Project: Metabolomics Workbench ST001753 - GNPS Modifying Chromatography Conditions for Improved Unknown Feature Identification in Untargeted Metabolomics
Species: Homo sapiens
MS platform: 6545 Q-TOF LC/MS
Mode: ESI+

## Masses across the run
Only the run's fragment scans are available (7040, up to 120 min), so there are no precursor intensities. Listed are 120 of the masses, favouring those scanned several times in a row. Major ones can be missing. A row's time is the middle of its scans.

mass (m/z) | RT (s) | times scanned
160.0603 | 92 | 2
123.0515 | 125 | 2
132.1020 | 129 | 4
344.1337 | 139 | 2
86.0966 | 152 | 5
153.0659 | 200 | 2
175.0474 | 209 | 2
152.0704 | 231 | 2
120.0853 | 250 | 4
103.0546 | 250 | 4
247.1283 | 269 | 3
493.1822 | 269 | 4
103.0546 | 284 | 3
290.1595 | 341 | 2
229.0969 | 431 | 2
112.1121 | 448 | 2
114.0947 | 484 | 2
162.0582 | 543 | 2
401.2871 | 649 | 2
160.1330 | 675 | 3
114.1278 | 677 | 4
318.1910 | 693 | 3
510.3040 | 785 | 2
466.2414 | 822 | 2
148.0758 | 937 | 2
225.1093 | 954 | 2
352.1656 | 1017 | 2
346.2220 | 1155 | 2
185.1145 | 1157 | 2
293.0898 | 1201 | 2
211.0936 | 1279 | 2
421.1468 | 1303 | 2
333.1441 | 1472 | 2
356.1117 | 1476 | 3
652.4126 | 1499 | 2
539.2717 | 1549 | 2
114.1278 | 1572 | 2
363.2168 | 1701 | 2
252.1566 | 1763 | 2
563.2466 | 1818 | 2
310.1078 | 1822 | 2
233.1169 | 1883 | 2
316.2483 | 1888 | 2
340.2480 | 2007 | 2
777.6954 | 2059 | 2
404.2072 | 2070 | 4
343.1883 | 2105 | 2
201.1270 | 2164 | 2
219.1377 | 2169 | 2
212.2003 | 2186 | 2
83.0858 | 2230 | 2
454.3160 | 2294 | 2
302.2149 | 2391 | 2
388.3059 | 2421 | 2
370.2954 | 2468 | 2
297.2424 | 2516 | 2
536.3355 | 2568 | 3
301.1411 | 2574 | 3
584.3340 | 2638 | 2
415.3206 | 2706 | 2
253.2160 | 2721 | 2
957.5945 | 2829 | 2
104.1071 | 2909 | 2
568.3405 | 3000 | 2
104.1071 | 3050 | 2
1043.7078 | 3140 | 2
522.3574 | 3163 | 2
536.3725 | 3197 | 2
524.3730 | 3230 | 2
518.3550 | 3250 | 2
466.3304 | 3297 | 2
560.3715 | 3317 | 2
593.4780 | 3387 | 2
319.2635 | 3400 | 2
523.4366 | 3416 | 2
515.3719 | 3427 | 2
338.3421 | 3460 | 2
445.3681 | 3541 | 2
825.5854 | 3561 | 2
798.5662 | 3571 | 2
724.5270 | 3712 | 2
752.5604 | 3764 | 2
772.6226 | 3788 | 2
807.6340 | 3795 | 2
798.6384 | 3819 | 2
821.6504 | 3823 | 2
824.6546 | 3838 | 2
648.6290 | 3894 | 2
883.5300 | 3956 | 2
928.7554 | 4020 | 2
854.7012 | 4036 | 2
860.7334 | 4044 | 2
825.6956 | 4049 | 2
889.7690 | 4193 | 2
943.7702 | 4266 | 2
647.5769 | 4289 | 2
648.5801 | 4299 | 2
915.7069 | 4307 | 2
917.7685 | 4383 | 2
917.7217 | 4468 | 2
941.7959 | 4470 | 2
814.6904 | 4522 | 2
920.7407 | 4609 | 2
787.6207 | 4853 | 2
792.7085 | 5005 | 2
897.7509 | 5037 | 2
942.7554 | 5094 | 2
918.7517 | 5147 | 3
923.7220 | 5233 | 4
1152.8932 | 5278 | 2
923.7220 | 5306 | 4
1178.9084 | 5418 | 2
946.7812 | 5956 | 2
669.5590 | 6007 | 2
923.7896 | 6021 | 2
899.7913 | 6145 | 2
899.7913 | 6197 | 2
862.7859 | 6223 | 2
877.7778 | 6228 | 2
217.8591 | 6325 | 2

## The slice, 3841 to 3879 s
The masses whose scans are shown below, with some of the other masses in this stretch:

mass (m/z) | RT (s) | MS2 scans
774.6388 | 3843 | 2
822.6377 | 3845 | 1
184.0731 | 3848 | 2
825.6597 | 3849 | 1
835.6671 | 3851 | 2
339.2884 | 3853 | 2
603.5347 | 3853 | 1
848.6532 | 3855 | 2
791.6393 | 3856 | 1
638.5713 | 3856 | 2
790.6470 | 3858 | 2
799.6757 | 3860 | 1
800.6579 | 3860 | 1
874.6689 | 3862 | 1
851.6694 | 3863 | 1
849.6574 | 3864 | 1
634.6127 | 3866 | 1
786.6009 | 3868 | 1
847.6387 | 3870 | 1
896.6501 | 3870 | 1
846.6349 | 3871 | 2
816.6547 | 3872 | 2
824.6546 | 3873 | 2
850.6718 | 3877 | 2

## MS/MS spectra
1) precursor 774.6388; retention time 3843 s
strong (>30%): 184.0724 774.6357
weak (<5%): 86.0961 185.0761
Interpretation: Likely formula C44H88NO7P ([M+H]+, ion C44H89NO7P+). Class: Glycerophospholipids.
Peak formulas, by exact mass: 184.0724 = C5H15NO4P+; 774.6357 = C44H89NO7P+ precursor

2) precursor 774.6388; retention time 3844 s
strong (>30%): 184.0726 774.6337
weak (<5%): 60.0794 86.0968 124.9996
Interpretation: Lipid PC O-36:1 (C44H88NO7P, [M+H]+); chains and positions are not fixed.
Peak formulas, by exact mass: 184.0726 = C5H15NO4P+; 774.6337 = C44H89NO7P+ precursor

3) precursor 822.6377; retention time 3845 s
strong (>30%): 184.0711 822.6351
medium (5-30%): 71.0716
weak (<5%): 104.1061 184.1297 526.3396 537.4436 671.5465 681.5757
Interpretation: Composition C48H89NO7P+; not identified further.

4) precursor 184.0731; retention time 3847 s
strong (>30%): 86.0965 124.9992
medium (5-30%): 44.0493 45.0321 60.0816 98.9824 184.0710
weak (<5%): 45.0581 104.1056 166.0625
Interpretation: Composition C5H15NO4P+; not identified further. May be an in-source fragment.
Peak formulas, by exact mass: 44.0493 = C2H6N+; 60.0816 = C3H10N+; 86.0965 = C5H12N+; 124.9992 = C2H6O4P+; 184.0710 = C5H15NO4P+ precursor

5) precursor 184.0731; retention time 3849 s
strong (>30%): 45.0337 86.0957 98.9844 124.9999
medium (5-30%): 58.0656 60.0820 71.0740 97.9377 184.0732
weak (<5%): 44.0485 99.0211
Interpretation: Composition C5H15NO4P+; not identified further.
Peak formulas, by exact mass: 45.0337 = C2H5O+; 58.0656 = C3H8N+; 86.0957 = C5H12N+; 98.9844 = H4O4P+; 124.9999 = C2H6O4P+; 184.0732 = C5H15NO4P+ precursor

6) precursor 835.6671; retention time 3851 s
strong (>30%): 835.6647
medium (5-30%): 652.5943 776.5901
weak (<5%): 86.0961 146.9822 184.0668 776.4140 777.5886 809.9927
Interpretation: Lipid SM 42:2;O2 (C47H93N2O6P, [M+Na]+); chains and positions are not fixed.
Peak formulas, by exact mass: 86.0961 = C5H12N+; 146.9822 = C2H5NaO4P+; 776.5901 = C44H84NNaO6P+; 777.5886 = C43H83N2NaO6P+; 835.6647 = C47H93N2NaO6P+ precursor

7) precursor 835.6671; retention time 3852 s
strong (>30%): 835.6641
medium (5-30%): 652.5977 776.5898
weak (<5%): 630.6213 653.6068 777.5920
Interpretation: Lipid SM 42:2;O2 (C47H93N2O6P, [M+Na]+); chains and positions are not fixed.
Peak formulas, by exact mass: 652.5977 = C42H79NNaO2+; 776.5898 = C44H84NNaO6P+; 835.6641 = C47H93N2NaO6P+ precursor

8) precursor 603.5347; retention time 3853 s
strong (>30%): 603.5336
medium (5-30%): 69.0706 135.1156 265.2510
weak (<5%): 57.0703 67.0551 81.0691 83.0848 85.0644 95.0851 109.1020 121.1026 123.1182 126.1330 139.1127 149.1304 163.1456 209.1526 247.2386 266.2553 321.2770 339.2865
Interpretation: Best ion formula, uncertain: C39H71O4+. Class: Glycerolipids.
Peak formulas, by exact mass: 57.0703 = C4H9+; 69.0706 = C5H9+; 81.0691 = C6H9+; 83.0848 = C6H11+; 85.0644 = C5H9O+; 95.0851 = C7H11+; 135.1156 = C10H15+; 209.1526 = C13H21O2+; 265.2510 = C18H33O+; 321.2770 = C21H37O2+; 603.5336 = C39H71O4+ precursor

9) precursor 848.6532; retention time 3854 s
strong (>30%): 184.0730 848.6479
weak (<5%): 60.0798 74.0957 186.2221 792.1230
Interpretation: Level 3: PC O-42:6 | C50H90NO7P | [M+H]+.
Peak formulas, by exact mass: 184.0730 = C5H15NO4P+; 186.2221 = C12H28N+; 848.6479 = C50H91NO7P+ precursor

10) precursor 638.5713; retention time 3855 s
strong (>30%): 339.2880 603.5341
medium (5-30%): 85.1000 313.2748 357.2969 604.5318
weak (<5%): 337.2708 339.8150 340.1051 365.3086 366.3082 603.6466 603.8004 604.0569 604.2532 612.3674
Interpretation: [M+NH4]+ of DG 18:1_18:1, C39H72O5 (rule-based lipid annotation). Double-bond positions are not determined.
Peak formulas, by exact mass: 339.2880 = C21H39O3+; 603.5341 = C39H71O4+

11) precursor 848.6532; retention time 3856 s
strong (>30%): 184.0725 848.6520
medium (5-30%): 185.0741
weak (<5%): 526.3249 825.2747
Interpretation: Likely formula C50H90NO7P ([M+H]+, ion C50H91NO7P+). Class: Glycerophospholipids.
Peak formulas, by exact mass: 184.0725 = C5H15NO4P+; 848.6520 = C50H91NO7P+ precursor

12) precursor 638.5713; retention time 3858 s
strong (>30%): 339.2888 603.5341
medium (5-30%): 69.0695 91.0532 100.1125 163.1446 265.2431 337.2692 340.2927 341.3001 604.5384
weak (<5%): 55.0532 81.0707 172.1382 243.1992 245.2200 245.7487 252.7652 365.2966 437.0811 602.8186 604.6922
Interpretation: DG 18:1_18:1, C39H72O5, [M+NH4]+; diacylglycerol by its class-specific fragments.
Peak formulas, by exact mass: 69.0695 = C5H9+; 91.0532 = C7H7+; 100.1125 = C6H14N+; 339.2888 = C21H39O3+; 603.5341 = C39H71O4+

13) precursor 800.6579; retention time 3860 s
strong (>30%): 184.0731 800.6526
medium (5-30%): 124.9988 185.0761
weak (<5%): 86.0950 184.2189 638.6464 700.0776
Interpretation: Likely formula C46H90NO7P ([M+H]+, ion C46H91NO7P+). Class: Glycerophospholipids.
Peak formulas, by exact mass: 124.9988 = C2H6O4P+; 184.0731 = C5H15NO4P+; 800.6526 = C46H91NO7P+ precursor

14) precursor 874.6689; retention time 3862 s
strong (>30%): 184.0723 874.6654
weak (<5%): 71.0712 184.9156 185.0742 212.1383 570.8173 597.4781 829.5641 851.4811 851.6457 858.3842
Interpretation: Level 3: PC O-44:7 | C52H92NO7P | [M+H]+.
Peak formulas, by exact mass: 184.0723 = C5H15NO4P+; 874.6654 = C52H93NO7P+ precursor

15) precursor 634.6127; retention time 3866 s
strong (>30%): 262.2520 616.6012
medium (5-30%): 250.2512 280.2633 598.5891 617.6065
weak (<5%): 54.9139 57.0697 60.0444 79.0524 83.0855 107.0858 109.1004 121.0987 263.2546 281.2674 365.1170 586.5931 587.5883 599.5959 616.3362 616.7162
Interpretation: Likely formula C41H79NO3 ([M+H]+, ion C41H80NO3+). Class: Fatty Acyls.
Peak formulas, by exact mass: 250.2512 = C17H32N+; 262.2520 = C18H32N+; 280.2633 = C18H34NO+; 598.5891 = C41H76NO+; 616.6012 = C41H78NO2+

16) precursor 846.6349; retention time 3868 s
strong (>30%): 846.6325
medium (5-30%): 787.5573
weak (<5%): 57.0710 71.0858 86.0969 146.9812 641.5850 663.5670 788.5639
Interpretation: Likely formula C48H90NO7P ([M+Na]+, ion C48H90NNaO7P+). Class: Glycerophospholipids.
Peak formulas, by exact mass: 71.0858 = C5H11+; 86.0969 = C5H12N+; 146.9812 = C2H5NaO4P+; 787.5573 = C45H81NaO7P+; 788.5639 = C45H82NaO7P+•; 846.6325 = C48H90NNaO7P+ precursor

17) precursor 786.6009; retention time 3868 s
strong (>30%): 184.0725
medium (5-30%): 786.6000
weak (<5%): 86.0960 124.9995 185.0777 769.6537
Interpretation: phosphatidylcholine; PC 36:2; C44H84NO8P; [M+H]+.
Peak formulas, by exact mass: 184.0725 = C5H15NO4P+; 786.6000 = C44H85NO8P+ precursor

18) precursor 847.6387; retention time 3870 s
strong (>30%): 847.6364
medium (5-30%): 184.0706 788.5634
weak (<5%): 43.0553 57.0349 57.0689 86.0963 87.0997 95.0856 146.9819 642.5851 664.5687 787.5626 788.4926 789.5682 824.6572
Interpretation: Composition C48H90NNaO7P+; not identified further. Class: Glycerophospholipids. The selected precursor is its M+1 isotope peak.

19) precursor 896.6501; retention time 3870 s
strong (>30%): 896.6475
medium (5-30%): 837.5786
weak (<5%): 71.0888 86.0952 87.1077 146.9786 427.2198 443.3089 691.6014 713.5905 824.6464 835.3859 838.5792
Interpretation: Likely formula C52H92NO7P ([M+Na]+, ion C52H92NNaO7P+). Class: Glycerophospholipids.
Peak formulas, by exact mass: 427.2198 = C20H37NaO6P+; 837.5786 = C49H83NaO7P+; 896.6475 = C52H92NNaO7P+ precursor

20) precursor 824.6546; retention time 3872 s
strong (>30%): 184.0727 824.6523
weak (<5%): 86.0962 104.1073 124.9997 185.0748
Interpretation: Comes out with scan 16, and together they fit one molecule, C48H90NO7P, as [M+Na]+ there and [M+H]+ here. [M+H]+ of PC O-40:4, C48H90NO7P (rule-based lipid annotation).
Peak formulas, by exact mass: 184.0727 = C5H15NO4P+; 824.6523 = C48H91NO7P+ precursor

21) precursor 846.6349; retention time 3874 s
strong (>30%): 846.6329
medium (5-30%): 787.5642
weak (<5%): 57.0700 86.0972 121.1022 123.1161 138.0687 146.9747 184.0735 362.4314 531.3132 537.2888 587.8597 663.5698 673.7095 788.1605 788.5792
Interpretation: Elutes with scan 20, and the two masses fit one molecule, C48H90NO7P, as [M+H]+ there and [M+Na]+ here. So this ion is probably C48H90NNaO7P+.

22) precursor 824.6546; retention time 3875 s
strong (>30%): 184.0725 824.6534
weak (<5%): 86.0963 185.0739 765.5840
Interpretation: Elutes with scan 16, and together they fit one molecule, C48H90NO7P, as [M+Na]+ there and [M+H]+ here. Lipid PC O-40:4 (C48H90NO7P, [M+H]+); chains and positions are not fixed.
Peak formulas, by exact mass: 86.0963 = C5H12N+; 184.0725 = C5H15NO4P+; 824.6534 = C48H91NO7P+ precursor

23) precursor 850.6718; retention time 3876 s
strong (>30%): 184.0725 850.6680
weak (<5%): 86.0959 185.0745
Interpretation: Probably PC O-42:5, C50H92NO7P, as [M+H]+.
Peak formulas, by exact mass: 184.0725 = C5H15NO4P+; 850.6680 = C50H93NO7P+ precursor

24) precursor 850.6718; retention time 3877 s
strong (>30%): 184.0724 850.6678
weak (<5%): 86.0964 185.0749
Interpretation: Probably PC O-42:5, C50H92NO7P, as [M+H]+.
Peak formulas, by exact mass: 184.0724 = C5H15NO4P+; 850.6678 = C50H93NO7P+ precursor

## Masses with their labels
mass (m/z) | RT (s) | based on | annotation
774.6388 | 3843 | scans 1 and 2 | PC O-36:1, C44H88NO7P [M+H]+
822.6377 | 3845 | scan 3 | probably C48H89NO7P+
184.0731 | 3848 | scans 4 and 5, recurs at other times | C5H15NO4P+ (perhaps background, or a peak's tail)
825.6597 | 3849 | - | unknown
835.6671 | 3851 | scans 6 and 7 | SM 42:2;O2, C47H93N2O6P [M+Na]+
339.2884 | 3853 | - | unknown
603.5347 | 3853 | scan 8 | tentatively C39H71O4+
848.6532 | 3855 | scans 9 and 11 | PC O-42:6, C50H90NO7P [M+H]+
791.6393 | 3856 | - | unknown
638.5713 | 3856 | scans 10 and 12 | DG 18:1_18:1, C39H72O5 [M+NH4]+
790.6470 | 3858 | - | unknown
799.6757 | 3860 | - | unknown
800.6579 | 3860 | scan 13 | probably C46H90NO7P [M+H]+
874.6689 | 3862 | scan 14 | PC O-44:7, C52H92NO7P [M+H]+
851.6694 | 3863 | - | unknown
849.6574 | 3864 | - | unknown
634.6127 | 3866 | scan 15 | probably C41H79NO3 [M+H]+
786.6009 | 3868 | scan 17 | PC 36:2, C44H84NO8P [M+H]+
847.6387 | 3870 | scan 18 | perhaps an isotope peak of C48H90NNaO7P+
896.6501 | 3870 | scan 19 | probably C52H92NO7P [M+Na]+
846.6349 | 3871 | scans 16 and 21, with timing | probably [M+Na]+ of the molecule that gives 824.6546 (PC O-40:4)
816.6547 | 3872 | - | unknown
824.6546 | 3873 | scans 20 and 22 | PC O-40:4, C48H90NO7P [M+H]+
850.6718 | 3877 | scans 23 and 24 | likely PC O-42:5, C50H92NO7P [M+H]+

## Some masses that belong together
- At 3873 s, 2 masses probably come from one molecule, PC O-40:4 (C48H90NO7P): 824.6546 [M+H]+ and 846.6349 [M+Na]+.